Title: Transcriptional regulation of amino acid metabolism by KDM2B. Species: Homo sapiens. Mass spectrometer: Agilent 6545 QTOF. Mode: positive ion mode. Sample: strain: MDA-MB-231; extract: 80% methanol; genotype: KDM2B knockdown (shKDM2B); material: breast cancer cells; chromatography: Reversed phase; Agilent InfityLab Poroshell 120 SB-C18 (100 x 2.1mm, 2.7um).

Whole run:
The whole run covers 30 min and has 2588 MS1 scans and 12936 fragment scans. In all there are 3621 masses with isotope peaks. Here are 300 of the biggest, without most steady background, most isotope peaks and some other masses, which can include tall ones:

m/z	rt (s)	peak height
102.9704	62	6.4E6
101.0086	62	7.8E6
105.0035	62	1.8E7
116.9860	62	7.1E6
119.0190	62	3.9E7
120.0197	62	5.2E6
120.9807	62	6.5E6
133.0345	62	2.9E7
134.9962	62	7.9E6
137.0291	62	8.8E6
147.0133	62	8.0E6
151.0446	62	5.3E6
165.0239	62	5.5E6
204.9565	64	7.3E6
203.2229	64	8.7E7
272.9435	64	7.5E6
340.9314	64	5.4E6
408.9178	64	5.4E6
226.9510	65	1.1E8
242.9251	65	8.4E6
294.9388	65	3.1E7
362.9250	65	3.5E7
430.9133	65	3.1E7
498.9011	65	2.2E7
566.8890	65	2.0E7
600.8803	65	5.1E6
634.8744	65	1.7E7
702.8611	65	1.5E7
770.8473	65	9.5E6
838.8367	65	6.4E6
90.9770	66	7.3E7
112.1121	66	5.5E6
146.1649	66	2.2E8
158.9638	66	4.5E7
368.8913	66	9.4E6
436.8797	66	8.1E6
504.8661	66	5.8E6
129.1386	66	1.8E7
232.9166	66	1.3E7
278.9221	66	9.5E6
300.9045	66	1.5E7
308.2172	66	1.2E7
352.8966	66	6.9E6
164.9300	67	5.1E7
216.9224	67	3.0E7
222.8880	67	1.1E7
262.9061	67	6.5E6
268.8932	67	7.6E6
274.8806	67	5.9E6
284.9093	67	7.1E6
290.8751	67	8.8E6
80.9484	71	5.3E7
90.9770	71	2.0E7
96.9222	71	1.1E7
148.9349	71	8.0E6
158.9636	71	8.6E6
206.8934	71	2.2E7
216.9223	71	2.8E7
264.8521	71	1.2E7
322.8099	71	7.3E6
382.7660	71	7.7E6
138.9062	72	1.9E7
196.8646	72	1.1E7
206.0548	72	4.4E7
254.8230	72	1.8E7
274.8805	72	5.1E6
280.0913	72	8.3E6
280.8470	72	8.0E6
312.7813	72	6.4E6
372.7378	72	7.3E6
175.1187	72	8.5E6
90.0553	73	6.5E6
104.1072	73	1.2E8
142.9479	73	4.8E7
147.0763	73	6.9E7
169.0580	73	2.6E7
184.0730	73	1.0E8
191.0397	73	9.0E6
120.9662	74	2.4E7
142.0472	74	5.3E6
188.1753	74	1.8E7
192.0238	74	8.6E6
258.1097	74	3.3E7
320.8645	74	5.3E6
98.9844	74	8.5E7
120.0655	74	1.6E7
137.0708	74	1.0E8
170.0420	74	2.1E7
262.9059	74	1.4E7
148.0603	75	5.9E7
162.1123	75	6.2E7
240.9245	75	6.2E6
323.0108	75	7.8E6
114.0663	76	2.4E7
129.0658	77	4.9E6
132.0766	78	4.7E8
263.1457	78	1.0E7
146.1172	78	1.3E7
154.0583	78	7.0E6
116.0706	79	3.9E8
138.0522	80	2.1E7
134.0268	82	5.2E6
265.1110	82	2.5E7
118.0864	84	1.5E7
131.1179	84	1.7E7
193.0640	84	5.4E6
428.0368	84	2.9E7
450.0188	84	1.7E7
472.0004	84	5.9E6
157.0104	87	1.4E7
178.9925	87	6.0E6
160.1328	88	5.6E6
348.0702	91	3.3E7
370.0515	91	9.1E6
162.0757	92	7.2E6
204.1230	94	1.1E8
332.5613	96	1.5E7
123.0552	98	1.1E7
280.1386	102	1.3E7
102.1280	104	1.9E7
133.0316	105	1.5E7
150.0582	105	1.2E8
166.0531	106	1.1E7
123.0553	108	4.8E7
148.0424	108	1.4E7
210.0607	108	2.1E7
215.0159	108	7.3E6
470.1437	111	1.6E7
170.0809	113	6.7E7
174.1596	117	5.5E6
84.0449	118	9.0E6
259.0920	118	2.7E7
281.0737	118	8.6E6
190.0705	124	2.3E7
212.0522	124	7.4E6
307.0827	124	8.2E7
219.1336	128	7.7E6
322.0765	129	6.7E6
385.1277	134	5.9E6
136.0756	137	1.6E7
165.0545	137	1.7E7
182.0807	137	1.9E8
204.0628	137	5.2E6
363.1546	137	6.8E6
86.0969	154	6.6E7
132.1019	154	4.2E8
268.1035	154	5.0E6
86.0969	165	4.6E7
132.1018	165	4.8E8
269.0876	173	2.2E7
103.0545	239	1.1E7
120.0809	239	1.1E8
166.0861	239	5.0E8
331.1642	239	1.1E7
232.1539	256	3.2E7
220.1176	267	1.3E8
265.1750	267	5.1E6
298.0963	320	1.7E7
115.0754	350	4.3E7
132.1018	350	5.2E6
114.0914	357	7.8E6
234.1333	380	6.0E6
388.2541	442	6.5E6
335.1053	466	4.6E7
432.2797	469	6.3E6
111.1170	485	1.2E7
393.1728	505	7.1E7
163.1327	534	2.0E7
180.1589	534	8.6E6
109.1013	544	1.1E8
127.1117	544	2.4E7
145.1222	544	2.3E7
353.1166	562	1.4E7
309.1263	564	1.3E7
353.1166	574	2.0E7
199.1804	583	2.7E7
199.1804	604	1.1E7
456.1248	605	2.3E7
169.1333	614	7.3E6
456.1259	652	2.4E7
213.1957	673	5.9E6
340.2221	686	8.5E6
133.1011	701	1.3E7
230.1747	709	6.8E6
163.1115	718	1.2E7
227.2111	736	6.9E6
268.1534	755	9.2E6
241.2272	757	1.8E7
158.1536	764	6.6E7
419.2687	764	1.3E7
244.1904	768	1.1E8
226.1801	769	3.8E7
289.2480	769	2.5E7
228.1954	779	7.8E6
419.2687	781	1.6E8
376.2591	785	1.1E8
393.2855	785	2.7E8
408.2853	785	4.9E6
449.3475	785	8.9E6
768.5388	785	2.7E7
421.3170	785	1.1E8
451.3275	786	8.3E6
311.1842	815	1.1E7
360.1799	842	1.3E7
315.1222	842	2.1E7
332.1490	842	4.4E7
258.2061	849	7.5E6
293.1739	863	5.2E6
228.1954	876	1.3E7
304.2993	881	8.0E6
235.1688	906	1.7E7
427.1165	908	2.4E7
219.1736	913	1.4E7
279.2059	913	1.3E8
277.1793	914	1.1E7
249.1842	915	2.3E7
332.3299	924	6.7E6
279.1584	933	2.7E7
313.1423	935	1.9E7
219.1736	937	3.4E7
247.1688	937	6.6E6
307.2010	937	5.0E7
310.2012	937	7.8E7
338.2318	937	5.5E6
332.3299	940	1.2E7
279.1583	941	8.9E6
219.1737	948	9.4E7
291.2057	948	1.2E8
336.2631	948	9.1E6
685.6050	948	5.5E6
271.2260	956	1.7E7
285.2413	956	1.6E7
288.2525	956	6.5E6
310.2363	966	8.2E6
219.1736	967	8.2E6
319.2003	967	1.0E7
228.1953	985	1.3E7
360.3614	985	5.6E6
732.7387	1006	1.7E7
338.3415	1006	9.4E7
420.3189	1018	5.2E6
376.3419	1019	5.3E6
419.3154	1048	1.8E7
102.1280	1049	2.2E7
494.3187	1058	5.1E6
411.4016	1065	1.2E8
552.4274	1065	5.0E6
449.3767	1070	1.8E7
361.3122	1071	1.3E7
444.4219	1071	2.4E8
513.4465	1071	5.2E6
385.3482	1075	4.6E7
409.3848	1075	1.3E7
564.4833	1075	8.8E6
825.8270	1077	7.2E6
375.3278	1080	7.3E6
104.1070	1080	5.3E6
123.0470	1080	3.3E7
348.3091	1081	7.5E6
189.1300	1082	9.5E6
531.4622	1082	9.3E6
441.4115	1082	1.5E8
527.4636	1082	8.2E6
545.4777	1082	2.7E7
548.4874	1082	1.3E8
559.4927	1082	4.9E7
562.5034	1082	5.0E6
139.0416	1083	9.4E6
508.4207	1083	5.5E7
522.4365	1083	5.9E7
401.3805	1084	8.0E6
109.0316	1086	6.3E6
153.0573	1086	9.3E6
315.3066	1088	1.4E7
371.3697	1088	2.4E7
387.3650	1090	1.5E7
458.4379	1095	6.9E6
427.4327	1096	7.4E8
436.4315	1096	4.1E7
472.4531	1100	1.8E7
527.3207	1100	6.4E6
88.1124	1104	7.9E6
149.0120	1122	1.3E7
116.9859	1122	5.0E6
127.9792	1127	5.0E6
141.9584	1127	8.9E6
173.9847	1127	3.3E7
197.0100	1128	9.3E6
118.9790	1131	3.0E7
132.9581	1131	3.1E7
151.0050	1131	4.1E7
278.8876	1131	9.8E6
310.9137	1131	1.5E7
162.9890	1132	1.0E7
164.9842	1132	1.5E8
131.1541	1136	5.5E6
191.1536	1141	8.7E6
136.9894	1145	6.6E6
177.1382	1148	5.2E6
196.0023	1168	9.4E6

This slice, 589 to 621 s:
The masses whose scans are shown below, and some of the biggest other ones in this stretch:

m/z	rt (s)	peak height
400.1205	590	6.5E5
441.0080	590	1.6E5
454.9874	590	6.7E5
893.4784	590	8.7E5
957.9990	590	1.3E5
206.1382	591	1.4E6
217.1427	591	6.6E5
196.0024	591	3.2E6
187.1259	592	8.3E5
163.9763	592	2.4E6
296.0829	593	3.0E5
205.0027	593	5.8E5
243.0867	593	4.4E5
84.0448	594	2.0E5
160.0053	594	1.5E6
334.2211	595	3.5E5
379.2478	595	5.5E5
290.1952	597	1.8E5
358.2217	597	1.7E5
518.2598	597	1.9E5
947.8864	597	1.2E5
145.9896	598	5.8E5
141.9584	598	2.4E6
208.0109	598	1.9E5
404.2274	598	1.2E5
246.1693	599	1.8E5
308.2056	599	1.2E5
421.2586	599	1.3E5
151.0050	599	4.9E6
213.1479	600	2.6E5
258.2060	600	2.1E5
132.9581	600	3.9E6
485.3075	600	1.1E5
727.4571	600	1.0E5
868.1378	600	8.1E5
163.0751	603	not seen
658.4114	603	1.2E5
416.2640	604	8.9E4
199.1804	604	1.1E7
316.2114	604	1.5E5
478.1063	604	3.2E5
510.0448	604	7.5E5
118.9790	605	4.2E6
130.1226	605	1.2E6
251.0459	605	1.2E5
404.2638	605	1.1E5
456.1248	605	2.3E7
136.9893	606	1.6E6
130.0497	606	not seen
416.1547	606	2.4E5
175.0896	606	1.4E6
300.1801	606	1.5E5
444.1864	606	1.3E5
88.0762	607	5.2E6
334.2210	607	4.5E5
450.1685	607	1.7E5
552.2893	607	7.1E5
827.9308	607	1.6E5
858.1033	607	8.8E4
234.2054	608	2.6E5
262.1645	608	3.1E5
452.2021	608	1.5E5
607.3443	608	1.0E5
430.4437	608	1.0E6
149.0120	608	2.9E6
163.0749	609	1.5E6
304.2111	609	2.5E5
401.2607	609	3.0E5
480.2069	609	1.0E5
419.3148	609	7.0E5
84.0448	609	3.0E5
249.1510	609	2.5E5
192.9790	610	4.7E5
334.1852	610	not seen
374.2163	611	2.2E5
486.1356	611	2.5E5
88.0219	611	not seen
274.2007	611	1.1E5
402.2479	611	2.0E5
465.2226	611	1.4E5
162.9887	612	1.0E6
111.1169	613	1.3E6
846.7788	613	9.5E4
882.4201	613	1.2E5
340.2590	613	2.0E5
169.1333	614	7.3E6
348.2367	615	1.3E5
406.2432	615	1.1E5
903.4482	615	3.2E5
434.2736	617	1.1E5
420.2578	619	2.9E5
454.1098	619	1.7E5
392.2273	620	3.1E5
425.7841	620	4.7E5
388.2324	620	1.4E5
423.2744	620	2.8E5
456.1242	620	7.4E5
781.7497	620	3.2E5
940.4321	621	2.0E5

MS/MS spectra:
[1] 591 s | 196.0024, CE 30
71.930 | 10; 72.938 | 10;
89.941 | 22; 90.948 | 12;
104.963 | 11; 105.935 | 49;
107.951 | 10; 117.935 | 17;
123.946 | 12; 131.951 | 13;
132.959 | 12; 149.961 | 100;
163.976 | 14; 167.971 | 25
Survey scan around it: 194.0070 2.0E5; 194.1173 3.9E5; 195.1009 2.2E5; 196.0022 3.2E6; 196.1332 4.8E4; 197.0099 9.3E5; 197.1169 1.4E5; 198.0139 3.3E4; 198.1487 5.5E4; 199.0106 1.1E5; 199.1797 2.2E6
Likely inorganic or metal-containing ion.

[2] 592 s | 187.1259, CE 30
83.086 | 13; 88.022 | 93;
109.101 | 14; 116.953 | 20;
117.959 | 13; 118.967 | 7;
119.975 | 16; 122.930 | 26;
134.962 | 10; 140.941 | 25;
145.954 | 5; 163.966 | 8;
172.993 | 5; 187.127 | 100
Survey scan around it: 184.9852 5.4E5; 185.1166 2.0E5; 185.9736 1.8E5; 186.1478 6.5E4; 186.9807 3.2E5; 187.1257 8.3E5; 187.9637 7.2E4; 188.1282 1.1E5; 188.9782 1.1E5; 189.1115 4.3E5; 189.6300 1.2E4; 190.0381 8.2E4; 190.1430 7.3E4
[M+H]+ of C9H18N2S; best candidate, uncertain: 3-cyclohexyl-1,1-dimethylthiourea, CN(C)C(=S)NC1CCCCC1.
Peak assignments:
m/z 187.127 C9H19N2S+ precursor
m/z 109.101 C8H13+
m/z 88.022 C3H6NS+
m/z 83.086 C6H11+
Possible structures for C9H18N2S [M+H]+ (probability):
3-cyclohexyl-1,1-dimethylthiourea, CN(C)C(=S)NC1CCCCC1, p=61%
something else, p=39%

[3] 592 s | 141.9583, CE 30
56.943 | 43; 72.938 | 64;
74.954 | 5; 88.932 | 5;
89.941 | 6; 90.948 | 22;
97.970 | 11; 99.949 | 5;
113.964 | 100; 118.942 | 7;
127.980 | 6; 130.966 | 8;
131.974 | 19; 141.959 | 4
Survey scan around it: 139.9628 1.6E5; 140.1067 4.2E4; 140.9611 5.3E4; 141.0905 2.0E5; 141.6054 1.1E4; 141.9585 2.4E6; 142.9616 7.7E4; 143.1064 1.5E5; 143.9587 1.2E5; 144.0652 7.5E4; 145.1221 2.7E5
Likely inorganic or metal-containing ion.

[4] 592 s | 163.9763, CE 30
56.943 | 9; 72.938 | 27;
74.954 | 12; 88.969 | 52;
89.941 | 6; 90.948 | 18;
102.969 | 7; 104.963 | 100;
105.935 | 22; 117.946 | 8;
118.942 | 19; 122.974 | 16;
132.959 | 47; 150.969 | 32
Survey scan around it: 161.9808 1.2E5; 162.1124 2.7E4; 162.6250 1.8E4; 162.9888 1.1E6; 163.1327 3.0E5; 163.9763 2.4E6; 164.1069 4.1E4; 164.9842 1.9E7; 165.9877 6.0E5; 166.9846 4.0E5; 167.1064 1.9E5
Likely inorganic or metal-containing ion.

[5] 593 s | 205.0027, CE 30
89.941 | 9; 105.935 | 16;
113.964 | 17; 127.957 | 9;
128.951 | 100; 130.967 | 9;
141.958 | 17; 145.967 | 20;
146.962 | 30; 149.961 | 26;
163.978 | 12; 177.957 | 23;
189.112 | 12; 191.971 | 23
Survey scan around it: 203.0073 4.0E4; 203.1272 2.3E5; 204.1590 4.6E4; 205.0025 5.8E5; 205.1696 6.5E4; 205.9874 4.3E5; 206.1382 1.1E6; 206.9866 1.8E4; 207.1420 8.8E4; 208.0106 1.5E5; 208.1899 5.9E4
Likely inorganic or metal-containing ion.

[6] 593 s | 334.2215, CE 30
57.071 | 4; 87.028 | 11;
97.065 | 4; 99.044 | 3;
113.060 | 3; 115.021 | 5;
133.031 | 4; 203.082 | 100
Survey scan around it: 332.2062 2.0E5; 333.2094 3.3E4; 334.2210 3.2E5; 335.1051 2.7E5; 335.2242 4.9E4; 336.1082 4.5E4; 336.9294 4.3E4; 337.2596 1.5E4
Best ion formula, uncertain: C16H32NO6+. This spectrum alone may not be enough to confirm it. Some main peaks are unassigned, so the spectrum may be mixed.

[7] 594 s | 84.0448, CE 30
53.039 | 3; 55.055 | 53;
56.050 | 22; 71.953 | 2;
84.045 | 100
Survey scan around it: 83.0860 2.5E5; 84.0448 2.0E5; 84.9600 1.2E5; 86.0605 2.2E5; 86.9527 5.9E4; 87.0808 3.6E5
Losses from the precursor: CO to 56.050. Fragments with one fitting formula: 56.050 C3H6N+, 53.039 C4H5+.

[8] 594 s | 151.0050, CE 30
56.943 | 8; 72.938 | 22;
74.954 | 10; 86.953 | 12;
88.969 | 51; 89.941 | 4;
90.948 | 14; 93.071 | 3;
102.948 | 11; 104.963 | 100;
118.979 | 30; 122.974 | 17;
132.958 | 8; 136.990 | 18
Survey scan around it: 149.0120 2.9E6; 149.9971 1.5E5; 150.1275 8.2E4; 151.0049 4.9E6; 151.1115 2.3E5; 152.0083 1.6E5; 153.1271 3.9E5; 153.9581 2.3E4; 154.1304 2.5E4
Likely inorganic or metal-containing ion.

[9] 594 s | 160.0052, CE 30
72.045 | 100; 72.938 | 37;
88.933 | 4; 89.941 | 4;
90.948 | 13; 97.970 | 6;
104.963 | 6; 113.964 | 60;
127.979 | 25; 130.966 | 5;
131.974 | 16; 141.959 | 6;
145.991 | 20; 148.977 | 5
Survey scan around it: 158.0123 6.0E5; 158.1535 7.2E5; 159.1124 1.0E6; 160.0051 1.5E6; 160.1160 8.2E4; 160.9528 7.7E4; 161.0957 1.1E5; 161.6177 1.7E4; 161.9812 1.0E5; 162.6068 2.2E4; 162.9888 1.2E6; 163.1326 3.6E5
Likely inorganic or metal-containing ion.

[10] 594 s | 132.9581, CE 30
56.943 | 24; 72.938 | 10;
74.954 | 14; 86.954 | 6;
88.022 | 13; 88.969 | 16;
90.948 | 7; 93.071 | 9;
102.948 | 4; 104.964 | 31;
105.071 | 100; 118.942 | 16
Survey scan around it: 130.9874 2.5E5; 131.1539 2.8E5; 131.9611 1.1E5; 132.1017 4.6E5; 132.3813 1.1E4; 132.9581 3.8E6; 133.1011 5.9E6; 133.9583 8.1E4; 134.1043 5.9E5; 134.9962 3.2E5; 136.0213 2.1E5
Losses from the precursor: CO to 104.964. The spectrum may be mixed.

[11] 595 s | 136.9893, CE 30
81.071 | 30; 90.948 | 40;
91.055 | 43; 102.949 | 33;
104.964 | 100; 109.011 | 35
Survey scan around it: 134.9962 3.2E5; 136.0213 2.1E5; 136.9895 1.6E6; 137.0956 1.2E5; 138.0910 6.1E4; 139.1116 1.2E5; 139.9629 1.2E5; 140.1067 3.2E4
Likely iron adduct ion: FeC2H9O3+. A better scan would help confirm this.

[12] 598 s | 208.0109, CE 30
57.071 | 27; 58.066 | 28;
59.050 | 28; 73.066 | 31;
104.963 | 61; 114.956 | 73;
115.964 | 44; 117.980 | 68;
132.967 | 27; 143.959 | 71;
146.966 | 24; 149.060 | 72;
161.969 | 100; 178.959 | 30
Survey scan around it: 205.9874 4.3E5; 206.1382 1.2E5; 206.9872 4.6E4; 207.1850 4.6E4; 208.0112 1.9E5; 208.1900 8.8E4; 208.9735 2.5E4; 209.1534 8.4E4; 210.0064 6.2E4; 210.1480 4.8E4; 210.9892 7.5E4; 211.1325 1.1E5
Likely nickel adduct ion: NiC6H11N2ONa+.

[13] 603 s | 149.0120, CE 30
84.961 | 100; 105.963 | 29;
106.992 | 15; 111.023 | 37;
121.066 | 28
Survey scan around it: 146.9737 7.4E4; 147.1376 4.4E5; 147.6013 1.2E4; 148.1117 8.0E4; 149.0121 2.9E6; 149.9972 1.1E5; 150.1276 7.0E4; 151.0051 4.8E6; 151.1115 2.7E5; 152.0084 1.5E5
Likely calcium adduct ion: CaC3H9O4+.

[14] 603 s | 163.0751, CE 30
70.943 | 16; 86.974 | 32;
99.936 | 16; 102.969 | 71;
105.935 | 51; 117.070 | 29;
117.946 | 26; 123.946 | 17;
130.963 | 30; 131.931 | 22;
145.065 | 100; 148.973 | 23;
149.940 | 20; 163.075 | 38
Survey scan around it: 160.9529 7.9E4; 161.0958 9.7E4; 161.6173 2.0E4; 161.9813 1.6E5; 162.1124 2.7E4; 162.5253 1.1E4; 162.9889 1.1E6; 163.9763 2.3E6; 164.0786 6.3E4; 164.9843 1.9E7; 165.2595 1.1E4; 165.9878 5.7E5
Likely formula C10H10O2 ([M+H]+, ion C10H11O2+). Some main peaks are unassigned, so the spectrum may be mixed.

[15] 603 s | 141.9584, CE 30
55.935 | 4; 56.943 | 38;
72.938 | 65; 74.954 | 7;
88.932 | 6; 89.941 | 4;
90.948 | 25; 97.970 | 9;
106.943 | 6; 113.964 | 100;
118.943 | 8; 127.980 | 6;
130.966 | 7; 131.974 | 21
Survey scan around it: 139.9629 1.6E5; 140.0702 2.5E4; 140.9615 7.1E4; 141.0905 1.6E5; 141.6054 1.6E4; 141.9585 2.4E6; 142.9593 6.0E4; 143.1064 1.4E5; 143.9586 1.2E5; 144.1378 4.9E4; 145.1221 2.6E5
Likely inorganic or metal-containing ion.

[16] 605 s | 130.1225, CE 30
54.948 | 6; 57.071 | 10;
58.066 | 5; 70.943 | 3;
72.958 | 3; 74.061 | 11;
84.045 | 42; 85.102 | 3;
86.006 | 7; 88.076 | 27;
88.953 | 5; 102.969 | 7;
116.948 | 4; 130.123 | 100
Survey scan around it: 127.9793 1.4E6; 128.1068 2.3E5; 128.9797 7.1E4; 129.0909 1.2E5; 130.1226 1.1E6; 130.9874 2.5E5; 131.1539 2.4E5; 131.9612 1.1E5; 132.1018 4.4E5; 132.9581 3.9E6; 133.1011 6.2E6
Composition C7H16NO+; not identified further.

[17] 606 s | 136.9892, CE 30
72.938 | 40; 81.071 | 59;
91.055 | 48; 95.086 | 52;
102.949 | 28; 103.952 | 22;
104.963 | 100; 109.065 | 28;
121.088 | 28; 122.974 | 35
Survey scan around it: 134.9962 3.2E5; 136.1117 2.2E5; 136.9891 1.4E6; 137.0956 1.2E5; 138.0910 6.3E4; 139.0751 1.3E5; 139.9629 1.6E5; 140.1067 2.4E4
Likely iron adduct ion: FeC2H9O3+.

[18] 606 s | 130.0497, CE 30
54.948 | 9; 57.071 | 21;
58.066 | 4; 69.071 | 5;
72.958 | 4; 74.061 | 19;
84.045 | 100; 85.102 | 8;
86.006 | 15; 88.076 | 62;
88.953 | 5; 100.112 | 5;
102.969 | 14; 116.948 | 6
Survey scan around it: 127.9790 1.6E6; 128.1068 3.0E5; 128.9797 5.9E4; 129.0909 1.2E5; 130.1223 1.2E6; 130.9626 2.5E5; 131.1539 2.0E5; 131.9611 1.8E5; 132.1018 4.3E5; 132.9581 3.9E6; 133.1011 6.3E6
Likely formula C5H7NO3 ([M+H]+, ion C5H8NO3+).
Peak assignments:
m/z 84.045 C4H6NO+
m/z 74.061 C3H8NO+

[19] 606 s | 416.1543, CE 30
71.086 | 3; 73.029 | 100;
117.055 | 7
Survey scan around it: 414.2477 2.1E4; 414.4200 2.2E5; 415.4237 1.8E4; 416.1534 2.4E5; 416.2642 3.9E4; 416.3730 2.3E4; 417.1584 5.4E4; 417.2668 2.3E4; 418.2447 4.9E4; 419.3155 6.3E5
Best ion formula, uncertain: C18H26NO10+.
Peak assignments:
m/z 117.055 C5H9O3+
m/z 73.029 C3H5O2+

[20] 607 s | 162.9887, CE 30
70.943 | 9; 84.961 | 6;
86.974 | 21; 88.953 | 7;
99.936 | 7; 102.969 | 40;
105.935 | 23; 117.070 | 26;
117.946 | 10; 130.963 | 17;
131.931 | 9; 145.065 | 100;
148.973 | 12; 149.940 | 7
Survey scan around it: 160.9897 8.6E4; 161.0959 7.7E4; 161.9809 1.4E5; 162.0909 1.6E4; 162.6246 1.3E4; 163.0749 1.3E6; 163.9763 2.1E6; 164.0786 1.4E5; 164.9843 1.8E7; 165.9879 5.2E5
Likely inorganic or metal-containing ion.

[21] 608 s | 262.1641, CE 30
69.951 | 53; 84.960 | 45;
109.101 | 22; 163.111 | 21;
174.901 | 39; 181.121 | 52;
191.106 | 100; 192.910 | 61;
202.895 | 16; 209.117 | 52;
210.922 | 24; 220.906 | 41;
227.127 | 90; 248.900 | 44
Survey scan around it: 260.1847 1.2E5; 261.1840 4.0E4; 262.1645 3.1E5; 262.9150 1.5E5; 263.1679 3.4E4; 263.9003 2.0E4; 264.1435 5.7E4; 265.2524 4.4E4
Likely formula C12H20O5 ([M+NH4]+, ion C12H24NO5+).

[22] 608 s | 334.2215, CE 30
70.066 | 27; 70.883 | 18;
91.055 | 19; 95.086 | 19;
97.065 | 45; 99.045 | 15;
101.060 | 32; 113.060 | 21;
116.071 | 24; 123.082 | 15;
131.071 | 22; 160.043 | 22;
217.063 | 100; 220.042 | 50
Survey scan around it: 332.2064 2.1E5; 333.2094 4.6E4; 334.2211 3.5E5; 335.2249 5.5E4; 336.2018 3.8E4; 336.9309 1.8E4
Composition C16H32NO6+; not identified further. A better scan would help confirm this.
Peak assignments:
m/z 131.071 C6H11O3+
m/z 123.082 C8H11O+
m/z 113.060 C6H9O2+
m/z 101.060 C5H9O2+
m/z 99.045 C5H7O2+
m/z 97.065 C6H9O+
m/z 95.086 C7H11+
m/z 91.055 C7H7+

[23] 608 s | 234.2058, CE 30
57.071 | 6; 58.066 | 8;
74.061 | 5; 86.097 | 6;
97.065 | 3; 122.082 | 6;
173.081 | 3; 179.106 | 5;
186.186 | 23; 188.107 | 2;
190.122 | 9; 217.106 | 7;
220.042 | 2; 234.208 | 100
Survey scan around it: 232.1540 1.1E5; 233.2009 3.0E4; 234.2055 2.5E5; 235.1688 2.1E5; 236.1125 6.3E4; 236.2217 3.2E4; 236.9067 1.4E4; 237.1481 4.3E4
Composition C12H28NO3+; not identified further. A better scan would help confirm this.
Peak assignments:
m/z 234.208 C12H28NO3+ precursor
m/z 186.186 C11H24NO+
m/z 122.082 C4H12NO3+
m/z 97.065 C6H9O+
m/z 86.097 C5H12N+
m/z 74.061 C3H8NO+
m/z 58.066 C3H8N+
m/z 57.071 C4H9+

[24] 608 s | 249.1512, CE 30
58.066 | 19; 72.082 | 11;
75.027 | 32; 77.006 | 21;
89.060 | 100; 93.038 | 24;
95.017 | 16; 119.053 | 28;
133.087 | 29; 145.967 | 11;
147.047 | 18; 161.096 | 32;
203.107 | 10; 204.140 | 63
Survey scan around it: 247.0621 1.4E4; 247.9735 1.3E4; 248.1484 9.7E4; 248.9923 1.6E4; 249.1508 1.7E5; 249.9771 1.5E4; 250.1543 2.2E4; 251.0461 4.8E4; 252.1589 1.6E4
Fragments with one fitting formula: 133.087 C6H13O3+, 89.060 C4H9O2+. Commonly read as 133.087 (polyethylene glycol unit), 89.060 (polyethylene glycol unit), though other structures fit.

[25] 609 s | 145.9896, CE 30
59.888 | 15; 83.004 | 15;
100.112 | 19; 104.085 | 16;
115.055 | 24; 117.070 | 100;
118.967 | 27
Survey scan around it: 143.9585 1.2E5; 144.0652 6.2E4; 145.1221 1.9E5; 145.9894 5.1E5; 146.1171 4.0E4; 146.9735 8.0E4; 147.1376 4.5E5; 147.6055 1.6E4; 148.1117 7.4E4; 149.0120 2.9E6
Unassigned.

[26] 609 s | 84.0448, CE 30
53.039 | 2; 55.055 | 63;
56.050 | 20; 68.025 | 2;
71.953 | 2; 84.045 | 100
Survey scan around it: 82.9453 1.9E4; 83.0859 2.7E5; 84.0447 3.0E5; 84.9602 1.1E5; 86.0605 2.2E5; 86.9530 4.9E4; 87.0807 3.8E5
Losses from the precursor: CO to 56.050. Fragments with one fitting formula: 56.050 C3H6N+.

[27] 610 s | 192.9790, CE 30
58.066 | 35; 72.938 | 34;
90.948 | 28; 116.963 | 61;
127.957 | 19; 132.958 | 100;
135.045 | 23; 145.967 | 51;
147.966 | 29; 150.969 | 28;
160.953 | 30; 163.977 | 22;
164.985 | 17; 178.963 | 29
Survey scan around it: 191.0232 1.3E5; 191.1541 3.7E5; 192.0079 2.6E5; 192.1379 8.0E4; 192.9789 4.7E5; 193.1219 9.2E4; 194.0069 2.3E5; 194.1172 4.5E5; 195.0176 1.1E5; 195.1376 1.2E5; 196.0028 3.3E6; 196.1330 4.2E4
Likely inorganic or metal-containing ion.

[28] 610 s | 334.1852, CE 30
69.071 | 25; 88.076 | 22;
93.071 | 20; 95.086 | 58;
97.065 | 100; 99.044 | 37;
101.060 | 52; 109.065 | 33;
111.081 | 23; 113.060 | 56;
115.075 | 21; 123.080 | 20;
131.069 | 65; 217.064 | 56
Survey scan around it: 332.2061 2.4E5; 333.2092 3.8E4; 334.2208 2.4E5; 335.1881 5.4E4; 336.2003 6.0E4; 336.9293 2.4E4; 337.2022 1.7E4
Composition C15H28NO7+; not identified further.
Peak assignments:
m/z 123.080 C8H11O+
m/z 115.075 C6H11O2+
m/z 113.060 C6H9O2+
m/z 111.081 C7H11O+
m/z 109.065 C7H9O+
m/z 101.060 C5H9O2+
m/z 99.044 C5H7O2+
m/z 97.065 C6H9O+
m/z 95.086 C7H11+
m/z 93.071 C7H9+
m/z 69.071 C5H9+

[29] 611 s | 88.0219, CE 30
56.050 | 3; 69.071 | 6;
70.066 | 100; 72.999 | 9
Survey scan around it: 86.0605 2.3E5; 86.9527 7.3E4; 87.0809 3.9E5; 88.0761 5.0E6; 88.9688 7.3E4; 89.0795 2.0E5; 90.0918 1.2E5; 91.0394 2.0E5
No annotation.

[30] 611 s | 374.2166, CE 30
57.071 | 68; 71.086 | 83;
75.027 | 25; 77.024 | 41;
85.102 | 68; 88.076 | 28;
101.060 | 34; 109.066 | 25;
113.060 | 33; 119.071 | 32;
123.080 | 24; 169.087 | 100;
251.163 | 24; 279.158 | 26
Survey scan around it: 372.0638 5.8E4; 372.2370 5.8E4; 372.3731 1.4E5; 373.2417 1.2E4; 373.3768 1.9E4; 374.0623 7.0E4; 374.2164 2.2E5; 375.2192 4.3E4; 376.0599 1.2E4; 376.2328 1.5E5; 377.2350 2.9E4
Best ion formula, uncertain: C18H32NO7+.
Peak assignments:
m/z 169.087 C9H13O3+
m/z 123.080 C8H11O+
m/z 119.071 C5H11O3+
m/z 113.060 C6H9O2+
m/z 109.066 C7H9O+
m/z 101.060 C5H9O2+
m/z 85.102 C6H13+
m/z 77.024 C2H5O3+
m/z 71.086 C5H11+
m/z 57.071 C4H9+

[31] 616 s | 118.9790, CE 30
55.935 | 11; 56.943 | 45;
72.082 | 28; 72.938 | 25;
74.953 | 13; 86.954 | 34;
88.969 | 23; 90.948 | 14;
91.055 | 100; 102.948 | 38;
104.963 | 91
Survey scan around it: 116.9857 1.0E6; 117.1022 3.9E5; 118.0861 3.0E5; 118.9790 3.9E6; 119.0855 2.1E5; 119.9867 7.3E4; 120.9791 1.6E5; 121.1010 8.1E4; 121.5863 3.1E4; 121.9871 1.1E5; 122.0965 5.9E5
Likely inorganic or metal-containing ion.

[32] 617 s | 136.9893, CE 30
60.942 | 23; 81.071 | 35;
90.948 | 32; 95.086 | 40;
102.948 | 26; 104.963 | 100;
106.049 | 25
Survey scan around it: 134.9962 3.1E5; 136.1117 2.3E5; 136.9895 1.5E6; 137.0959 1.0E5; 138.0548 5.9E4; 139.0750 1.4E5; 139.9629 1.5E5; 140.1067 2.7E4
Likely iron adduct ion: FeC2H9O3+. A better scan would help confirm this.

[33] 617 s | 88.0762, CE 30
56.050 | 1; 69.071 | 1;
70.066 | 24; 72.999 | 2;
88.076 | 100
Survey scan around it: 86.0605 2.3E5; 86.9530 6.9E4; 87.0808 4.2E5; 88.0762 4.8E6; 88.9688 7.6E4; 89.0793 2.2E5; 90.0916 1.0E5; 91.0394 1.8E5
Composition C4H10NO+; not identified further.
Peak assignments:
m/z 88.076 C4H10NO+ precursor
m/z 70.066 C4H8N+
Possible structures (probability):
Diethanolamine, OCCNCCO as [M+H-H2O]+, p=28%
1,2-dimethylaziridin-2-ol, CN1CC1(C)O as [M+H]+, p=5%
2-(1-Aziridinyl)ethanol, OCCN1CC1 as [M+H]+, p=4%
something else, p=63%

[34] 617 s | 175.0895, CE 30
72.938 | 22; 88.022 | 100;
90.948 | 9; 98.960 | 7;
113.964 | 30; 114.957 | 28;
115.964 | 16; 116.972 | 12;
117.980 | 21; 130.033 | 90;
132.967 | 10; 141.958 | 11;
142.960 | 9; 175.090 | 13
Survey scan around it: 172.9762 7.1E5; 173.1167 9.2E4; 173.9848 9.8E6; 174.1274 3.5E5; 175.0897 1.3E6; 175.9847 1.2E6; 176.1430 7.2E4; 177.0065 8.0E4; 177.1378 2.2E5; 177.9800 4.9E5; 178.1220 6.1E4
[M+H]+ of C7H14N2OS; best candidate, uncertain: N,N-dimethylmorpholine-4-carbothioamide, CN(C)C(=S)N1CCOCC1.
Peak assignments:
m/z 175.090 C7H15N2OS+ precursor
m/z 130.033 C5H8NOS+
m/z 88.022 C3H6NS+
Possible structures for C7H14N2OS [M+H]+ (probability):
N,N-dimethylmorpholine-4-carbothioamide, CN(C)C(=S)N1CCOCC1, p=54%
something else, p=46%

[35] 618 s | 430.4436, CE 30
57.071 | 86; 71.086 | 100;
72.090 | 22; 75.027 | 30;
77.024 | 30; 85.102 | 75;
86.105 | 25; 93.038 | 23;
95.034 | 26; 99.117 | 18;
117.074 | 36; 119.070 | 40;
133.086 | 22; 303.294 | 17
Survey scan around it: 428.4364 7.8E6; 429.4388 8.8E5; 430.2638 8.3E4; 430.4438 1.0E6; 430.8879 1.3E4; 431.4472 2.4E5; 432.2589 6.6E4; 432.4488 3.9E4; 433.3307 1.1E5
Fragments with one fitting formula: 133.086 C6H13O3+, 119.070 C5H11O3+, 99.117 C7H15+, 85.102 C6H13+, 77.024 C2H5O3+, 71.086 C5H11+. Commonly read as 133.086 (polyethylene glycol unit), though other structures fit.

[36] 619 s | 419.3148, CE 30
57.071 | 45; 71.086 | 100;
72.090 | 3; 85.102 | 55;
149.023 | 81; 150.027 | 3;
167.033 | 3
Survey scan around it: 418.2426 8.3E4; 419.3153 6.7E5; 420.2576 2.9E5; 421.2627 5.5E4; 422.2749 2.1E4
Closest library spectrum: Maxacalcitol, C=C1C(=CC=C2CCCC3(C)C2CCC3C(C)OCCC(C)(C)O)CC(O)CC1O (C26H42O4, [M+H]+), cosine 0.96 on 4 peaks; too weak to name it. Tentative formulas, best first: C26H43O4+ 0.86. Under C26H43O4+: assigned ions: 149.023 C8H5O3+, 85.102 C6H13+, 71.086 C5H11+, 57.071 C4H9+.

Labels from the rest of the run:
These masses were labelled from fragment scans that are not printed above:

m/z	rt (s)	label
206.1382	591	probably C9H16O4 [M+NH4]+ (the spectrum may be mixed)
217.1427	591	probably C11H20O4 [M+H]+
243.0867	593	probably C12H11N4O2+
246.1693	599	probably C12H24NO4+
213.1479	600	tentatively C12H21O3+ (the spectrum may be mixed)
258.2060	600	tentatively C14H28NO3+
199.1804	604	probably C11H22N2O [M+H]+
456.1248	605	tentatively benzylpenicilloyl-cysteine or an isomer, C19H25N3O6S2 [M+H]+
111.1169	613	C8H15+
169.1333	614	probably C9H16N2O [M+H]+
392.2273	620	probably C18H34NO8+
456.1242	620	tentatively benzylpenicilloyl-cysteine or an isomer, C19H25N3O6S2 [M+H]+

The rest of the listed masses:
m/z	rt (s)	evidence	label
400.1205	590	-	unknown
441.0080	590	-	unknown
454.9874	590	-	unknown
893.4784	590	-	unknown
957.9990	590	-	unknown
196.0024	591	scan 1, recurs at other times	probably an inorganic or metal-containing ion (perhaps background, or a peak's tail)
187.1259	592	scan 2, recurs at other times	tentatively 3-cyclohexyl-1,1-dimethylthiourea, C9H18N2S [M+H]+ (perhaps background, or a peak's tail)
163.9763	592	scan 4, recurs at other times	probably an inorganic or metal-containing ion (perhaps background, or a peak's tail)
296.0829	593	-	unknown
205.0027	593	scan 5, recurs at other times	probably an inorganic or metal-containing ion (perhaps background, or a peak's tail)
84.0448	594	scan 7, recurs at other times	unknown (perhaps background, or a peak's tail)
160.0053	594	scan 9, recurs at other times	probably an inorganic or metal-containing ion (perhaps background, or a peak's tail)
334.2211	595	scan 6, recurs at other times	tentatively C16H32NO6+ (the spectrum may be mixed) (perhaps background, or a peak's tail)
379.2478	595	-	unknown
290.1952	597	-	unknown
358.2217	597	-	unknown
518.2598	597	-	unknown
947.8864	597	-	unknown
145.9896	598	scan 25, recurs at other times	unknown (perhaps background, or a peak's tail)
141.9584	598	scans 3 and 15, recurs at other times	probably an inorganic or metal-containing ion (perhaps background, or a peak's tail)
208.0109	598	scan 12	probably a nickel adduct ion
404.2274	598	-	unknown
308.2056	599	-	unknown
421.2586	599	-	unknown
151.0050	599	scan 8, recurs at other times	probably an inorganic or metal-containing ion (perhaps background, or a peak's tail)
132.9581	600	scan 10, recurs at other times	unknown (perhaps background, or a peak's tail)
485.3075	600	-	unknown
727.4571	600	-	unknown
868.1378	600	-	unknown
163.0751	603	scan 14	probably C10H10O2 [M+H]+ (the spectrum may be mixed) (not in the survey scan, so doubtful)
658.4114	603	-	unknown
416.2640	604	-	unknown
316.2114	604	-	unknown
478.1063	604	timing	probably [M+Na]+ of the molecule that gives 456.1248 (tentatively benzylpenicilloyl-cysteine or an isomer)
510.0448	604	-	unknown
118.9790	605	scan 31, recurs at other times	probably an inorganic or metal-containing ion (perhaps background, or a peak's tail)
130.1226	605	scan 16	probably C7H16NO+
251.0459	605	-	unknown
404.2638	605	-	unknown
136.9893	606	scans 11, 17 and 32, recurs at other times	probably an iron adduct ion (perhaps background, or a peak's tail)
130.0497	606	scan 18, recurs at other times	probably C5H7NO3 [M+H]+ (not in the survey scan, so doubtful) (perhaps background, or a peak's tail)
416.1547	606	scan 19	tentatively C18H26NO10+
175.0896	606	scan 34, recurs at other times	tentatively N,N-dimethylmorpholine-4-carbothioamide, C7H14N2OS [M+H]+ (perhaps background, or a peak's tail)
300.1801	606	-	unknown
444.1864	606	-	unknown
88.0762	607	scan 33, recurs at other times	C4H10NO+ (perhaps background, or a peak's tail)
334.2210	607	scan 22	probably C16H32NO6+
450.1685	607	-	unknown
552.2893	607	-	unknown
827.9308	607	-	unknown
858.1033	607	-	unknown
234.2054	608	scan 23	probably C12H28NO3+
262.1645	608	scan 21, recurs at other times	probably C12H20O5 [M+NH4]+ (perhaps background, or a peak's tail)
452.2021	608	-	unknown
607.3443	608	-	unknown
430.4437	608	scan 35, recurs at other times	unknown (perhaps background, or a peak's tail)
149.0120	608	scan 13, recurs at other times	probably a calcium adduct ion (perhaps background, or a peak's tail)
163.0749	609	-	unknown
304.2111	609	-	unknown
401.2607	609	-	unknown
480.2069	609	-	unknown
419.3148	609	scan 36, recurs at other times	unknown (perhaps background, or a peak's tail)
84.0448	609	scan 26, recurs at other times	unknown (perhaps background, or a peak's tail)
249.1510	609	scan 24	unknown
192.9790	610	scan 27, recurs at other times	probably an inorganic or metal-containing ion (perhaps background, or a peak's tail)
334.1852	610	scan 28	C15H28NO7+ (not in the survey scan, so doubtful)
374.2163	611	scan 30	tentatively C18H32NO7+
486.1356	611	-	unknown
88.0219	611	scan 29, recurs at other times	unknown (perhaps background, or a peak's tail)
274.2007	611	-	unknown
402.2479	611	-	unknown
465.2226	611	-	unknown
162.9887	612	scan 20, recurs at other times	probably an inorganic or metal-containing ion (perhaps background, or a peak's tail)
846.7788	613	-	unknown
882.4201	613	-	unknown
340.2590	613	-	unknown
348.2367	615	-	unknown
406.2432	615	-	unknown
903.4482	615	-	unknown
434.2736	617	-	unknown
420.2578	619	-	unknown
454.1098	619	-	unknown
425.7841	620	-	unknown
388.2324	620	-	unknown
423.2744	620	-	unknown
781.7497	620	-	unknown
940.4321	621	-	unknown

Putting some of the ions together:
- At 605 s, 2 masses probably come from one molecule, tentatively benzylpenicilloyl-cysteine or an isomer (C19H25N3O6S2): 456.1248 [M+H]+ and 478.1063 [M+Na]+.